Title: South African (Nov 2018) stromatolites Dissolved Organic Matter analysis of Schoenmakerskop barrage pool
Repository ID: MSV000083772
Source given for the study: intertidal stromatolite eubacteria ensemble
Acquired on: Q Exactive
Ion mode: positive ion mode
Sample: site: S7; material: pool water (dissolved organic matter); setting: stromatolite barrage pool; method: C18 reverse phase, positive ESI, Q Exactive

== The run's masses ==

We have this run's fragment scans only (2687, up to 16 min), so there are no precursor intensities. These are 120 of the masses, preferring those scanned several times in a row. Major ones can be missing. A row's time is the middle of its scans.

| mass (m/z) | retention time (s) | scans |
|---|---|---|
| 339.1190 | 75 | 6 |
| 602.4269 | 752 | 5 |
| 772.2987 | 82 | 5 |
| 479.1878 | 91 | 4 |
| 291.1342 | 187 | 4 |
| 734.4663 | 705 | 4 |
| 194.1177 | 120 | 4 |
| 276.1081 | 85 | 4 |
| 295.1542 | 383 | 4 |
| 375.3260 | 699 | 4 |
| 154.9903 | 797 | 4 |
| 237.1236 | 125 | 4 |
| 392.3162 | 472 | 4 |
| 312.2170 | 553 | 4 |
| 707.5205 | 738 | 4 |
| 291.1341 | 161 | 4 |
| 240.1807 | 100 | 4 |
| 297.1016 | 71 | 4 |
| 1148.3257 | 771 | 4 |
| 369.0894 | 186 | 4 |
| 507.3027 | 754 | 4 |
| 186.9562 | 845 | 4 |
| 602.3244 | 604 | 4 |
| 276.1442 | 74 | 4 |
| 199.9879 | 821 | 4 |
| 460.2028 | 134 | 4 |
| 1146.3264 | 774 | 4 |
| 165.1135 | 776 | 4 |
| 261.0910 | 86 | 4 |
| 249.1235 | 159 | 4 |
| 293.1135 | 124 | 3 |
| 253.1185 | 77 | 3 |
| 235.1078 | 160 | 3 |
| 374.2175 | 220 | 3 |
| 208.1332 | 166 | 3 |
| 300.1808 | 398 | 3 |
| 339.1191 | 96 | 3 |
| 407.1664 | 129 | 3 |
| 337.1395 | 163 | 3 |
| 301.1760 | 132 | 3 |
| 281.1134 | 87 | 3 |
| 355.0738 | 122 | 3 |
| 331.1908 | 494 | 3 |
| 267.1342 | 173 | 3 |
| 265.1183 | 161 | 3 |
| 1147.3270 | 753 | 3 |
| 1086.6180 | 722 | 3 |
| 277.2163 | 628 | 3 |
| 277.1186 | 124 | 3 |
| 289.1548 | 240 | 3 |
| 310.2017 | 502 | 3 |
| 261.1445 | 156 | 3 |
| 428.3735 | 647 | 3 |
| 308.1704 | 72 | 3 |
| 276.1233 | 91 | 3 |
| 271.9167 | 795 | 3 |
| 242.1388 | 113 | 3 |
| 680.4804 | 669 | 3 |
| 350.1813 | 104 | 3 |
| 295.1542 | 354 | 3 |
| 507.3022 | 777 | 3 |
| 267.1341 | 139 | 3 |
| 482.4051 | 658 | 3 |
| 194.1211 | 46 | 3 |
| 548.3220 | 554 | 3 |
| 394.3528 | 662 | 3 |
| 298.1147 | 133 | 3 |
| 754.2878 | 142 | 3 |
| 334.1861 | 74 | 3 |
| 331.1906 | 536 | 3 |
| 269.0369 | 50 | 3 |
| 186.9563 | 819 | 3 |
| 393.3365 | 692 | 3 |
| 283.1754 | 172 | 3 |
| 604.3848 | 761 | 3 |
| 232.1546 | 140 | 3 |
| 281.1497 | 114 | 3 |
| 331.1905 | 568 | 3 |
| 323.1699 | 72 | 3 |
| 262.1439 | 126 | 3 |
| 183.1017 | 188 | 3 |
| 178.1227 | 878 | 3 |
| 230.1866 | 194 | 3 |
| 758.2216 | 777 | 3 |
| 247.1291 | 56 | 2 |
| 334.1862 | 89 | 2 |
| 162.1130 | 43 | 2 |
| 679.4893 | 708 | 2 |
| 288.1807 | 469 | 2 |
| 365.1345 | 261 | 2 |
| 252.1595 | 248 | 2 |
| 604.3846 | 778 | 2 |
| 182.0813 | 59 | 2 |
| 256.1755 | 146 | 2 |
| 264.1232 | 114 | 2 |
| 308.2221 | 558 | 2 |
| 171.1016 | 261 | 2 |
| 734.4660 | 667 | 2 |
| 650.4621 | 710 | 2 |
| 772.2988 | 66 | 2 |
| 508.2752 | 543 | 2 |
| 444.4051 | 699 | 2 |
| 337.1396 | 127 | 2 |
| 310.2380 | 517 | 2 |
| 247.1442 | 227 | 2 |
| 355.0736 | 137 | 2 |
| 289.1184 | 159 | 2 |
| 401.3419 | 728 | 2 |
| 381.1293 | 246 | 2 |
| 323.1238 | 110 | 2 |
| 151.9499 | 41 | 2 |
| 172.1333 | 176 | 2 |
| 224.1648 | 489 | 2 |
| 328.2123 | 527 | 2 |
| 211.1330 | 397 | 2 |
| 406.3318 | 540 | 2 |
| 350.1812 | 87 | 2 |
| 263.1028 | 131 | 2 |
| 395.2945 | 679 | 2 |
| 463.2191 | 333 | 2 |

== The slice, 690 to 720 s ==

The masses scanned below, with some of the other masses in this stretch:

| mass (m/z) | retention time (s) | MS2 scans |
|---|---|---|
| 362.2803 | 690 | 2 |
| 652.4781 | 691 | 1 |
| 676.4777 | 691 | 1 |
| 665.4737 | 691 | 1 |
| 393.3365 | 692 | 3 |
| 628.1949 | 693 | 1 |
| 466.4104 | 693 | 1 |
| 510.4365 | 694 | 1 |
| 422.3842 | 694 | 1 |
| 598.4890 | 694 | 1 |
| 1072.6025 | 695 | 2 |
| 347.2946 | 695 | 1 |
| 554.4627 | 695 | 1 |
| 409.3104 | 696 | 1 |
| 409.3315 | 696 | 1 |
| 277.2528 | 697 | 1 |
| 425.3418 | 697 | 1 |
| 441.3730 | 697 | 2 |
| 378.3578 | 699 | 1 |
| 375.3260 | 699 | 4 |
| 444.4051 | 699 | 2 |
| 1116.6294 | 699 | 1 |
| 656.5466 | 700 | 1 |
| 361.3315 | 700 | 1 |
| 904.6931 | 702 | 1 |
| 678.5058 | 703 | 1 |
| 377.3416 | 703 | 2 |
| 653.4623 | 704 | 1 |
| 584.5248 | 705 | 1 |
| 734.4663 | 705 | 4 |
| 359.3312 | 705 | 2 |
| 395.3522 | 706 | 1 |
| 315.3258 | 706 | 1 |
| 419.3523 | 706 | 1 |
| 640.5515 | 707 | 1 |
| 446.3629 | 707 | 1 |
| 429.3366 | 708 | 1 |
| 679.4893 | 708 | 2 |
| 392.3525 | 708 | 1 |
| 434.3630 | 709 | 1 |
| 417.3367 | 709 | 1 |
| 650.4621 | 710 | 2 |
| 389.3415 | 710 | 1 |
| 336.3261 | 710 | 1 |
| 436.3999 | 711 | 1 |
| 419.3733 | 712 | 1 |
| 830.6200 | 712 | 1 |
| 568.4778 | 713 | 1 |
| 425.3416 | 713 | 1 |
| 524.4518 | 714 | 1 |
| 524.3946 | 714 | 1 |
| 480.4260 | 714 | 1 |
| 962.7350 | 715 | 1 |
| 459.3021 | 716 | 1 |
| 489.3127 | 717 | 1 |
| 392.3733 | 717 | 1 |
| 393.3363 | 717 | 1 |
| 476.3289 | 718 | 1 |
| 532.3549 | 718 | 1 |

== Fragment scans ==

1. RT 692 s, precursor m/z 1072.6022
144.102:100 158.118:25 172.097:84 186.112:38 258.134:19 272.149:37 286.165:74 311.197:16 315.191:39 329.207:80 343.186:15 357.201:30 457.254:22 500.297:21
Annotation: Likely formula C50H82N6O18 ([M+NH4]+, ion C50H86N7O18+). Confidence 0.91.
Peak assignments: 144.102 = C7H14NO2+; 158.118 = C8H16NO2+; 172.097 = C8H14NO3+; 186.112 = C9H16NO3+; 258.134 = C12H20NO5+; 272.149 = C13H22NO5+; 286.165 = C14H24NO5+; 311.197 = C16H27N2O4+; 315.191 = C15H27N2O5+; 329.207 = C16H29N2O5+; 343.186 = C16H27N2O6+; 357.201 = C17H29N2O6+

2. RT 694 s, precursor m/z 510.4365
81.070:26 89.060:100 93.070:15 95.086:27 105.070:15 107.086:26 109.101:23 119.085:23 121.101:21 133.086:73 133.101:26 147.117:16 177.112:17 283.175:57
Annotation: Likely formula C27H56O7 ([M+NH4]+, ion C27H60NO7+). Confidence 0.94. Class: Organooxygen compounds.
Possible structures for C27H56O7 [M+NH4]+ (probability): CCCCCCCCCCCCCCCOCCOCCOCCOCCOCCOCCO (52%); none of these (48%)
Peak assignments: 81.070 = C6H9+; 93.070 = C7H9+; 95.086 = C7H11+; 105.070 = C8H9+; 107.086 = C8H11+; 109.101 = C8H13+; 119.085 = C9H11+; 147.117 = C11H15+; 283.175 = C12H27O7+

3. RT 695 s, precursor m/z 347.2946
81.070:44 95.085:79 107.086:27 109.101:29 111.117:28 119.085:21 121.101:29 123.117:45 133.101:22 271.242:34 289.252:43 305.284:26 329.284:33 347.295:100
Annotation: Ion formula C23H39O2+; adduct and structure open. Confidence 1.00.
Peak assignments: 81.070 = C6H9+; 95.085 = C7H11+; 107.086 = C8H11+; 109.101 = C8H13+; 111.117 = C8H15+; 119.085 = C9H11+; 123.117 = C9H15+; 271.242 = C20H31+ (C3H8O2 lost); 289.252 = C20H33O+ (C3H6O lost); 305.284 = C21H37O+ (C2H2O lost); 329.284 = C23H37O+ (H2O lost); 347.295 = C23H39O2+ precursor

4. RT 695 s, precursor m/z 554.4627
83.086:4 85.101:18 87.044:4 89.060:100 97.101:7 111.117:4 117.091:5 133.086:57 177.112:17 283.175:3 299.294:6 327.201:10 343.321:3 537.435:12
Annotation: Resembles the [M+NH4]+ spectrum of Polidocanol (CCCCCCCCCCCCOCCOCCOCCOCCOCCOCCOCCOCCOCCO, m/z 600.4681); the precursor differs by -CH2O2. That gives C29H60O8 ([M+NH4]+). Treat the relationship as a lead only.
Peak assignments: 83.086 = C6H11+; 85.101 = C6H13+; 87.044 = C4H7O2+; 97.101 = C7H13+; 111.117 = C8H15+; 117.091 = C6H13O2+; 283.175 = C12H27O7+; 327.201 = C14H31O8+; 537.435 = C29H61O8+ (NH3 lost)

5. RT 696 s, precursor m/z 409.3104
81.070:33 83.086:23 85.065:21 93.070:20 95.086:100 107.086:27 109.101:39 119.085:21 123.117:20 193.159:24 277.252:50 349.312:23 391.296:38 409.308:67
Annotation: Ion formula C28H41O2+; adduct and structure open. Confidence 0.99. Class: Steroids and steroid derivatives.
Peak assignments: 81.070 = C6H9+; 83.086 = C6H11+; 85.065 = C5H9O+; 93.070 = C7H9+; 95.086 = C7H11+; 107.086 = C8H11+; 109.101 = C8H13+; 119.085 = C9H11+; 123.117 = C9H15+; 193.159 = C13H21O+; 277.252 = C19H33O+ (C9H8O lost); 409.308 = C28H41O2+ precursor

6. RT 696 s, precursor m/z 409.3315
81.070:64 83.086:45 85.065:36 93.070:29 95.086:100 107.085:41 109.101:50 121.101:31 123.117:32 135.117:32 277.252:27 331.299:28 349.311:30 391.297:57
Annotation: Ion formula C25H45O4+; adduct and structure open. Confidence 0.99.
Peak assignments: 81.070 = C6H9+; 83.086 = C6H11+; 85.065 = C5H9O+; 93.070 = C7H9+; 95.086 = C7H11+; 107.085 = C8H11+; 109.101 = C8H13+; 123.117 = C9H15+; 135.117 = C10H15+; 277.252 = C19H33O+ (C6H12O3 lost); 331.299 = C23H39O+ (C2H6O3 lost); 349.311 = C23H41O2+ (C2H4O2 lost)

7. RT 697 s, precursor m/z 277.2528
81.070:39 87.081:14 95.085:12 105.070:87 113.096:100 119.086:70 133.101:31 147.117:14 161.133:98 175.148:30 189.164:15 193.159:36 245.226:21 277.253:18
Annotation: Ion formula C19H33O+; adduct and structure open. Confidence 0.98.
Peak assignments: 81.070 = C6H9+ (C13H24O lost); 87.081 = C5H11O+ (C14H22 lost); 95.085 = C7H11+ (C12H22O lost); 105.070 = C8H9+ (C11H24O lost); 113.096 = C7H13O+ (C12H20 lost); 119.086 = C9H11+ (C10H22O lost); 147.117 = C11H15+ (C8H18O lost); 161.133 = C12H17+ (C7H16O lost); 175.148 = C13H19+ (C6H14O lost); 189.164 = C14H21+ (C5H12O lost); 193.159 = C13H21O+ (C6H12 lost); 245.226 = C18H29+ (CH4O lost); 277.253 = C19H33O+ precursor

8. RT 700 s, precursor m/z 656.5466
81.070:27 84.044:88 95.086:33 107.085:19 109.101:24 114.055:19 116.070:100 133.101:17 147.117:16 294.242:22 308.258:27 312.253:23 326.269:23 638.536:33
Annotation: Likely formula C38H73NO7 ([M+H]+, ion C38H74NO7+). Confidence 0.79.
Peak assignments: 81.070 = C6H9+; 84.044 = C4H6NO+; 95.086 = C7H11+; 107.085 = C8H11+; 109.101 = C8H13+; 114.055 = C5H8NO2+; 116.070 = C5H10NO2+; 147.117 = C11H15+; 294.242 = C18H32NO2+; 308.258 = C19H34NO2+; 312.253 = C18H34NO3+; 326.269 = C19H36NO3+; 638.536 = C38H72NO6+ (H2O lost)

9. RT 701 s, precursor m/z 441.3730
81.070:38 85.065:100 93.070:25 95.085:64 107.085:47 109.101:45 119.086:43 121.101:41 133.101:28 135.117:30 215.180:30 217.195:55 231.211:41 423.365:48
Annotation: Ion formula C30H49O2+; adduct and structure open. Confidence 1.00. Class: Prenol lipids.
Peak assignments: 81.070 = C6H9+; 85.065 = C5H9O+; 93.070 = C7H9+; 95.085 = C7H11+; 107.085 = C8H11+; 109.101 = C8H13+; 119.086 = C9H11+; 135.117 = C10H15+; 215.180 = C16H23+; 217.195 = C16H25+; 231.211 = C17H27+

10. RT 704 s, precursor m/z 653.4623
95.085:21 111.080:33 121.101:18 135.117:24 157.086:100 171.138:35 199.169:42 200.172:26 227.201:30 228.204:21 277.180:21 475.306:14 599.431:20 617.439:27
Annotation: Likely formula C37H64O9 ([M+H]+, ion C37H65O9+). Confidence 0.75.
Possible structures for C37H64O9 [M+H]+ (probability): CCC1(O)OC(C2CC(C)C(C3(CC)CCC(C4(C)CCC5(CC(O)C(C)C(C(C)C(CO)C(C)C=O)O5)O4)O3)O2)C(C)CC1C (13%); CCC1(O)OC(C2COC(C3(CC)CCC(C4(C)CCC5(CC(O)C(C)C(C(C)C(CO)C(C)C=O)O5)O4)O3)C2C)C(C)CC1C (5%); none of these (82%)
Peak assignments: 95.085 = C7H11+; 111.080 = C7H11O+; 135.117 = C10H15+; 157.086 = C8H13O3+; 171.138 = C10H19O2+; 199.169 = C12H23O2+; 227.201 = C14H27O2+; 277.180 = C17H25O3+; 599.431 = C37H59O6+ (3 H2O lost); 617.439 = C37H61O7+ (2 H2O lost)

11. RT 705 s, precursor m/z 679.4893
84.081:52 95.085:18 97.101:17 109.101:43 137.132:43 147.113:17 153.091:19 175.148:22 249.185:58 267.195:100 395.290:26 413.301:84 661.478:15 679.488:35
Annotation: Best ion formula, uncertain: C38H67N2O8+. Confidence 0.60.
Peak assignments: 84.081 = C5H10N+; 95.085 = C7H11+; 97.101 = C7H13+; 109.101 = C8H13+; 137.132 = C10H17+; 147.113 = C6H15N2O2+; 153.091 = C9H13O2+; 175.148 = C13H19+; 249.185 = C16H25O2+; 267.195 = C16H27O3+; 395.290 = C22H39N2O4+; 413.301 = C22H41N2O5+; 661.478 = C38H65N2O7+ (H2O lost); 679.488 = C38H67N2O8+ precursor

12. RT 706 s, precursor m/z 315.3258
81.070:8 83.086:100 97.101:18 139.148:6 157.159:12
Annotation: Likely formula C20H42O2 ([M+H]+, ion C20H43O2+). Confidence 0.78.
Peak assignments: 81.070 = C6H9+; 83.086 = C6H11+; 97.101 = C7H13+; 139.148 = C10H19+; 157.159 = C10H21O+ (C10H22O lost)

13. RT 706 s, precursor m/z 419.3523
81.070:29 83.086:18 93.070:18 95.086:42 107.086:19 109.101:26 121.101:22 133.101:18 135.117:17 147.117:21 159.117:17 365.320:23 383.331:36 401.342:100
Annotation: Likely formula C27H46O3 ([M+H]+, ion C27H47O3+). Confidence 0.90. Class: Steroids and steroid derivatives.
Peak assignments: 81.070 = C6H9+; 83.086 = C6H11+; 93.070 = C7H9+; 95.086 = C7H11+; 107.086 = C8H11+; 109.101 = C8H13+; 135.117 = C10H15+; 147.117 = C11H15+; 159.117 = C12H15+; 365.320 = C27H41+ (3 H2O lost); 383.331 = C27H43O+ (2 H2O lost); 401.342 = C27H45O2+ (H2O lost)

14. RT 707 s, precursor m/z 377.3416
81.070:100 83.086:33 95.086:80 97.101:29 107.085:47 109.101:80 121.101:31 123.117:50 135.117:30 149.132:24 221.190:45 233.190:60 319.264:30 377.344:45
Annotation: Ion formula C25H45O2+; adduct and structure open. Confidence 0.99.
Peak assignments: 81.070 = C6H9+; 83.086 = C6H11+; 95.086 = C7H11+; 97.101 = C7H13+; 107.085 = C8H11+; 109.101 = C8H13+; 123.117 = C9H15+; 135.117 = C10H15+; 149.132 = C11H17+; 221.190 = C15H25O+ (C10H20O lost); 233.190 = C16H25O+ (C9H20O lost); 319.264 = C21H35O2+ (C4H10 lost); 377.344 = C25H45O2+ precursor

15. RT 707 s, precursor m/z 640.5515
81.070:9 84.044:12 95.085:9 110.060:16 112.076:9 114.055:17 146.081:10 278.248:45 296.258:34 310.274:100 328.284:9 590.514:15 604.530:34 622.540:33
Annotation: Ion formula C38H74NO6+; adduct and structure open. Confidence 0.98.
Peak assignments: 81.070 = C6H9+; 84.044 = C4H6NO+; 95.085 = C7H11+; 110.060 = C6H8NO+; 112.076 = C6H10NO+; 114.055 = C5H8NO2+; 146.081 = C6H12NO3+; 278.248 = C18H32NO+; 296.258 = C18H34NO2+; 310.274 = C19H36NO2+; 328.284 = C19H38NO3+; 590.514 = C37H68NO4+; 604.530 = C38H70NO4+ (2 H2O lost); 622.540 = C38H72NO5+ (H2O lost)

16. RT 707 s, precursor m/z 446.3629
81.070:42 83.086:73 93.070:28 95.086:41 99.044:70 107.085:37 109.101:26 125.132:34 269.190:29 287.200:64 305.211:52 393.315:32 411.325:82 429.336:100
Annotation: Ion formula C28H48NO3+; adduct and structure open. Confidence 1.00.
Peak assignments: 81.070 = C6H9+; 83.086 = C6H11+; 93.070 = C7H9+; 95.086 = C7H11+; 99.044 = C5H7O2+; 107.085 = C8H11+; 109.101 = C8H13+; 125.132 = C9H17+; 287.200 = C19H27O2+ (C9H21NO lost); 305.211 = C19H29O3+ (C9H19N lost); 393.315 = C28H41O+ (2 H2O + NH3 lost); 411.325 = C28H43O2+ (H2O + NH3 lost); 429.336 = C28H45O3+ (NH3 lost)

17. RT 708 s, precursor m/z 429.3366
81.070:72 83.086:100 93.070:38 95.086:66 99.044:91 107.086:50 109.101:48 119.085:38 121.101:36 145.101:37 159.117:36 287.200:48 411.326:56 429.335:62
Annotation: Ion formula C28H45O3+; adduct and structure open. Confidence 1.00.
Peak assignments: 81.070 = C6H9+; 83.086 = C6H11+; 93.070 = C7H9+; 95.086 = C7H11+; 99.044 = C5H7O2+; 107.086 = C8H11+; 109.101 = C8H13+; 119.085 = C9H11+; 159.117 = C12H15+; 287.200 = C19H27O2+ (C9H18O lost); 411.326 = C28H43O2+ (H2O lost); 429.335 = C28H45O3+ precursor

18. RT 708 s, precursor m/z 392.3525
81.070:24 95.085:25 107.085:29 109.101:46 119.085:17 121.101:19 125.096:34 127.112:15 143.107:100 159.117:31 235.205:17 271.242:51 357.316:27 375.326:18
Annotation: Best ion formula, uncertain: C25H46NO2+. Confidence 0.72.
Peak assignments: 81.070 = C6H9+; 95.085 = C7H11+; 107.085 = C8H11+; 109.101 = C8H13+; 119.085 = C9H11+; 125.096 = C8H13O+; 127.112 = C8H15O+; 143.107 = C8H15O2+; 159.117 = C12H15+; 235.205 = C16H27O+ (C9H19NO lost); 357.316 = C25H41O+ (H2O + NH3 lost); 375.326 = C25H43O2+ (NH3 lost)

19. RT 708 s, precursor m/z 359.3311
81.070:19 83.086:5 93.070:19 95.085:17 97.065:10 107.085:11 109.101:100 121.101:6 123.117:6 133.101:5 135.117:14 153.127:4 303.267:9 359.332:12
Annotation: Ion formula C25H43O+; adduct and structure open. Confidence 0.99.
Peak assignments: 81.070 = C6H9+; 83.086 = C6H11+; 93.070 = C7H9+; 95.085 = C7H11+; 97.065 = C6H9O+; 107.085 = C8H11+; 109.101 = C8H13+; 123.117 = C9H15+; 135.117 = C10H15+; 153.127 = C10H17O+; 303.267 = C21H35O+ (C4H8 lost); 359.332 = C25H43O+ precursor

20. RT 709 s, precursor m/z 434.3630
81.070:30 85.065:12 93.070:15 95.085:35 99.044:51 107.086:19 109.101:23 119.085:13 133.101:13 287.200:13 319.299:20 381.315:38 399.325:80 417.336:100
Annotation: Ion formula C27H48NO3+; adduct and structure open. Confidence 1.00.
Peak assignments: 81.070 = C6H9+; 85.065 = C5H9O+; 93.070 = C7H9+; 95.085 = C7H11+; 99.044 = C5H7O2+; 107.086 = C8H11+; 109.101 = C8H13+; 119.085 = C9H11+; 319.299 = C22H39O+ (C5H9NO2 lost); 381.315 = C27H41O+ (2 H2O + NH3 lost); 399.325 = C27H43O2+ (H2O + NH3 lost); 417.336 = C27H45O3+ (NH3 lost)

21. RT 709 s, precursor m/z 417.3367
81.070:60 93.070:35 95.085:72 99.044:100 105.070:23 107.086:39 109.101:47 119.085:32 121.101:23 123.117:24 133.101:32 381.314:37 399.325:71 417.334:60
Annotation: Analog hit: ChenoDeoxyCholic acid | CC(CCC(=O)O)C1CCC2C3C(O)CC4CC(O)CCC4(C)C3CCC12C | [M+H-H2O]+ | delta +42.0470 | +C3H6. Ion formula C27H45O3+. Treat the relationship as a lead only.
Peak assignments: 81.070 = C6H9+; 93.070 = C7H9+; 95.085 = C7H11+; 99.044 = C5H7O2+; 105.070 = C8H9+; 107.086 = C8H11+; 109.101 = C8H13+; 119.085 = C9H11+; 123.117 = C9H15+; 381.314 = C27H41O+ (2 H2O lost); 399.325 = C27H43O2+ (H2O lost); 417.334 = C27H45O3+ precursor

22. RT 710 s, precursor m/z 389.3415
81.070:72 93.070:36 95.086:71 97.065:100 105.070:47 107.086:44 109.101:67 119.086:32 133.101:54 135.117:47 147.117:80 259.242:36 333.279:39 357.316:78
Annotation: Best ion formula, uncertain: C26H45O2+. Confidence 0.82.
Peak assignments: 81.070 = C6H9+; 93.070 = C7H9+; 95.086 = C7H11+; 97.065 = C6H9O+; 105.070 = C8H9+; 107.086 = C8H11+; 109.101 = C8H13+; 119.086 = C9H11+; 135.117 = C10H15+; 147.117 = C11H15+; 259.242 = C19H31+ (C7H14O2 lost); 333.279 = C22H37O2+ (C4H8 lost); 357.316 = C25H41O+ (CH4O lost)

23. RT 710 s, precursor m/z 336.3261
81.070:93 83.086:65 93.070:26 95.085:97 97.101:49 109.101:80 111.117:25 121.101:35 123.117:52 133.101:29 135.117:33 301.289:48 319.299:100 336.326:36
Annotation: Likely formula C22H41NO ([M+H]+, ion C22H42NO+). Confidence 0.95.
Peak assignments: 81.070 = C6H9+; 83.086 = C6H11+; 93.070 = C7H9+; 95.085 = C7H11+; 97.101 = C7H13+; 109.101 = C8H13+; 111.117 = C8H15+; 123.117 = C9H15+; 135.117 = C10H15+; 301.289 = C22H37+ (H2O + NH3 lost); 319.299 = C22H39O+ (NH3 lost); 336.326 = C22H42NO+ precursor

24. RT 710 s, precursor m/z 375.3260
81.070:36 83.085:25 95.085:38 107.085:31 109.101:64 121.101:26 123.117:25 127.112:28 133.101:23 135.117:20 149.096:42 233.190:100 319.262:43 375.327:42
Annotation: Ion formula C25H43O2+; adduct and structure open. Confidence 0.94.
Peak assignments: 81.070 = C6H9+; 83.085 = C6H11+; 95.085 = C7H11+; 107.085 = C8H11+; 109.101 = C8H13+; 123.117 = C9H15+; 127.112 = C8H15O+; 135.117 = C10H15+; 149.096 = C10H13O+; 233.190 = C16H25O+ (C9H18O lost); 319.262 = C21H35O2+ (C4H8 lost); 375.327 = C25H43O2+ precursor

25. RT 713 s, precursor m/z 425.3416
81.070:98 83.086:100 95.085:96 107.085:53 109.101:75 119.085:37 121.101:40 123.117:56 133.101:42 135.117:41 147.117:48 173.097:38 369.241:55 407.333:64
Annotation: Ion formula C29H45O2+; adduct and structure open. Confidence 0.99. Class: Steroids and steroid derivatives.
Peak assignments: 81.070 = C6H9+; 83.086 = C6H11+; 95.085 = C7H11+; 107.085 = C8H11+; 109.101 = C8H13+; 119.085 = C9H11+; 123.117 = C9H15+; 135.117 = C10H15+; 147.117 = C11H15+; 173.097 = C12H13O+

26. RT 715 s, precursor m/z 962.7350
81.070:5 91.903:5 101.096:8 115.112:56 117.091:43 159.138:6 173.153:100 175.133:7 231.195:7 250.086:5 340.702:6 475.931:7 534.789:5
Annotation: Best ion formula, uncertain: C49H104NO16+. Confidence 0.50.
Possible structures for C49H100O16 [M+NH4]+ (probability): CCCCOCC(C)OCC(C)OCC(C)OCC(C)OCC(C)OCC(C)OCC(C)OCC(C)OCC(C)OCC(C)OCC(C)OCC(C)OCC(C)OCC(C)OCC(C)O (in silico) (13%); none of these (87%)
Peak assignments: 81.070 = C6H9+; 101.096 = C6H13O+; 115.112 = C7H15O+; 117.091 = C6H13O2+; 159.138 = C9H19O2+; 173.153 = C10H21O2+; 175.133 = C9H19O3+; 231.195 = C13H27O3+; 250.086 = C16H12NO2+

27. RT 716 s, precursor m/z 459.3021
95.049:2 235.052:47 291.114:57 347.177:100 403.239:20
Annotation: Likely formula C28H43O3P ([M+H]+, ion C28H44O3P+). Confidence 0.90.
Possible structures for C28H43O3P [M+H]+ (probability): bis(2,4-ditert-butylphenyl) hydrogen phosphite, CC(C)(C)c1ccc(OP(O)Oc2ccc(C(C)(C)C)cc2C(C)(C)C)c(C(C)(C)C)c1 (49%); bis(3,5-ditert-butylphenyl) hydrogen phosphite, CC(C)(C)c1cc(OP(O)Oc2cc(C(C)(C)C)cc(C(C)(C)C)c2)cc(C(C)(C)C)c1 (3%); bis(3,4-ditert-butylphenyl) hydrogen phosphite, CC(C)(C)c1ccc(OP(O)Oc2ccc(C(C)(C)C)c(C(C)(C)C)c2)cc1C(C)(C)C (3%); none of these (45%)
Peak assignments: 235.052 = C12H12O3P+; 291.114 = C16H20O3P+ (C12H24 lost); 347.177 = C20H28O3P+ (C8H16 lost); 403.239 = C24H36O3P+ (C4H8 lost)

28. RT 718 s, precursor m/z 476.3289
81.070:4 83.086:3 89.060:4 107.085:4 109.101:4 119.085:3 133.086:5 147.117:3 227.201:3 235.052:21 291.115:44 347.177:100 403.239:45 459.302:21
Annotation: Comes out with scan 27, and the two masses fit one molecule, C28H43O3P, as [M+H]+ there and [M+NH4]+ here. [M+NH4]+ of C28H43O3P; best candidate, uncertain: bis(2,4-ditert-butylphenyl) hydrogen phosphite, CC(C)(C)c1ccc(OP(O)Oc2ccc(C(C)(C)C)cc2C(C)(C)C)c(C(C)(C)C)c1. Confidence 0.54. Class: Benzene and substituted derivatives.
Possible structures for C28H43O3P [M+NH4]+ (probability): bis(2,4-ditert-butylphenyl) hydrogen phosphite, CC(C)(C)c1ccc(OP(O)Oc2ccc(C(C)(C)C)cc2C(C)(C)C)c(C(C)(C)C)c1 (54%); none of these (46%)
Peak assignments: 81.070 = C6H9+; 107.085 = C8H11+; 109.101 = C8H13+; 235.052 = C12H12O3P+; 291.115 = C16H20O3P+ (C12H27N lost); 347.177 = C20H28O3P+ (C8H19N lost); 403.239 = C24H36O3P+ (C4H11N lost); 459.302 = C28H44O3P+ (NH3 lost)

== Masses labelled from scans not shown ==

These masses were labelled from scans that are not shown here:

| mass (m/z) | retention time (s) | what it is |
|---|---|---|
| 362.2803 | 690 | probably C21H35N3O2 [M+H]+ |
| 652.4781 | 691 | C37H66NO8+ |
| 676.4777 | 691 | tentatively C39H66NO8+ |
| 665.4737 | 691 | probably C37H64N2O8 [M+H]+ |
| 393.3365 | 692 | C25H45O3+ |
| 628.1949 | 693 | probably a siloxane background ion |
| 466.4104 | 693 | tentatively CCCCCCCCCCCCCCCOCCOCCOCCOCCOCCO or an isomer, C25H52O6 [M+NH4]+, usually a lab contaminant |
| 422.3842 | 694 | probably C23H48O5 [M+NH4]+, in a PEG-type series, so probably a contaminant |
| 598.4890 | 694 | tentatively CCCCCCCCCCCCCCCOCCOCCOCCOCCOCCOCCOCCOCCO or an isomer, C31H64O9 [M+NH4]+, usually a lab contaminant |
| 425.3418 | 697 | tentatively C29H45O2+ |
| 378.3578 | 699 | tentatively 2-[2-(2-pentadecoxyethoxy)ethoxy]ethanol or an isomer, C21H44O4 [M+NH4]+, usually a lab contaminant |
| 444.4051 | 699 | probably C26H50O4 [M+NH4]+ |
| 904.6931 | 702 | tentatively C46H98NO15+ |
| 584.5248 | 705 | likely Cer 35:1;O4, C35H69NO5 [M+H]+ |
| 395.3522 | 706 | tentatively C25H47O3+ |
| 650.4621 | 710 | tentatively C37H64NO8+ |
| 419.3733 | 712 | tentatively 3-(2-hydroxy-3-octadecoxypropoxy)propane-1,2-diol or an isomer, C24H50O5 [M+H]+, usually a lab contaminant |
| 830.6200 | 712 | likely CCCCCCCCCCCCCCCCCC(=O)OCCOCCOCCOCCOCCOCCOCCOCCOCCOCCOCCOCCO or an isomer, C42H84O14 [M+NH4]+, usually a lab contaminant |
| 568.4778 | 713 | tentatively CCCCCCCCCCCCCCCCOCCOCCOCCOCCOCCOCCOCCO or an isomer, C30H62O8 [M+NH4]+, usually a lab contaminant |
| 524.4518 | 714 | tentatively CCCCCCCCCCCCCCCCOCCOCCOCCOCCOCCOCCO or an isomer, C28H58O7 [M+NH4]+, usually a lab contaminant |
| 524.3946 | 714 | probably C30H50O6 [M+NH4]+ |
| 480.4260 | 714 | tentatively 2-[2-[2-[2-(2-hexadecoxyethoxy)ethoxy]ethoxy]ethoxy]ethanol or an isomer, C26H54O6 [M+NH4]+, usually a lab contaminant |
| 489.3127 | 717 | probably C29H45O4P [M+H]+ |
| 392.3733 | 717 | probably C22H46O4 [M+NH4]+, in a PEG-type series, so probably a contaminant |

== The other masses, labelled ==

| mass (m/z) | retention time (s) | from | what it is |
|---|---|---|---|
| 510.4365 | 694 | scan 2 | probably C27H56O7 [M+NH4]+, in a PEG-type series, so probably a contaminant |
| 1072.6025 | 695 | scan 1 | probably C50H82N6O18 [M+NH4]+ |
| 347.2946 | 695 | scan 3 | C23H39O2+ |
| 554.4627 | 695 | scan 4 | probably C29H60O8 [M+NH4]+, in a PEG-type series, so probably a contaminant |
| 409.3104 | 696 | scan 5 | C28H41O2+ |
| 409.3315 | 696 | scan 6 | C25H45O4+ |
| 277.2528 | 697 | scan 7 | C19H33O+ |
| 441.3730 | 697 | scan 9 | C30H49O2+ |
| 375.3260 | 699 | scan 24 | C25H43O2+ |
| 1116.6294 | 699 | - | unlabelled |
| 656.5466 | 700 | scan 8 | probably C38H73NO7 [M+H]+ |
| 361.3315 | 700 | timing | probably [M+H]+ of the molecule that gives 378.3578 (tentatively 2-[2-(2-pentadecoxyethoxy)ethoxy]ethanol or an isomer), usually a lab contaminant |
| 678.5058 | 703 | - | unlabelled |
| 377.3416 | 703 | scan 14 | C25H45O2+ |
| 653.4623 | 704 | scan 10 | probably C37H64O9 [M+H]+ |
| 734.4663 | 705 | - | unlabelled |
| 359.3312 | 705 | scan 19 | C25H43O+ |
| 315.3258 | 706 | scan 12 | probably C20H42O2 [M+H]+ |
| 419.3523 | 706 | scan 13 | probably C27H46O3 [M+H]+ |
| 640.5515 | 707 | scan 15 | C38H74NO6+ |
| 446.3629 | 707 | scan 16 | C28H48NO3+ |
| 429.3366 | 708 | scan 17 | C28H45O3+ |
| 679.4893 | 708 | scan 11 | tentatively C38H67N2O8+ |
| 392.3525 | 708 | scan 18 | tentatively C25H46NO2+ |
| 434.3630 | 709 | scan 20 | C27H48NO3+ |
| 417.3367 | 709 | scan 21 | C27H45O3+ |
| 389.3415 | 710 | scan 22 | tentatively C26H45O2+ |
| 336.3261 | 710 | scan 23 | probably C22H41NO [M+H]+ |
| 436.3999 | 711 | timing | probably [M+NH4]+ of the molecule that gives 419.3733 (C24H50O5), usually a lab contaminant |
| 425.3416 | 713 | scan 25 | C29H45O2+ |
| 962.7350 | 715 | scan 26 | tentatively C49H104NO16+ |
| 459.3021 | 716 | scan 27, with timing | probably [M+H]+ of the molecule that gives 476.3289 (C28H43O3P), usually a lab contaminant |
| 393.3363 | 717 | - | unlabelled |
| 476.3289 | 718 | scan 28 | tentatively bis(2,4-ditert-butylphenyl) hydrogen phosphite, C28H43O3P [M+NH4]+, usually a lab contaminant |
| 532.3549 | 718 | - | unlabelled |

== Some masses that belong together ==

- At 699 s, 2 masses probably come from one molecule, tentatively 2-[2-(2-pentadecoxyethoxy)ethoxy]ethanol or an isomer (C21H44O4), usually a lab contaminant: 378.3578 [M+NH4]+ and 361.3315 [M+H]+.
- At 712 s, 2 masses probably come from one molecule, tentatively 3-(2-hydroxy-3-octadecoxypropoxy)propane-1,2-diol or an isomer (C24H50O5), usually a lab contaminant: 419.3733 [M+H]+ and 436.3999 [M+NH4]+.
- At 718 s, 2 masses probably come from one molecule, tentatively bis(2,4-ditert-butylphenyl) hydrogen phosphite (C28H43O3P), usually a lab contaminant: 476.3289 [M+NH4]+ and 459.3021 [M+H]+.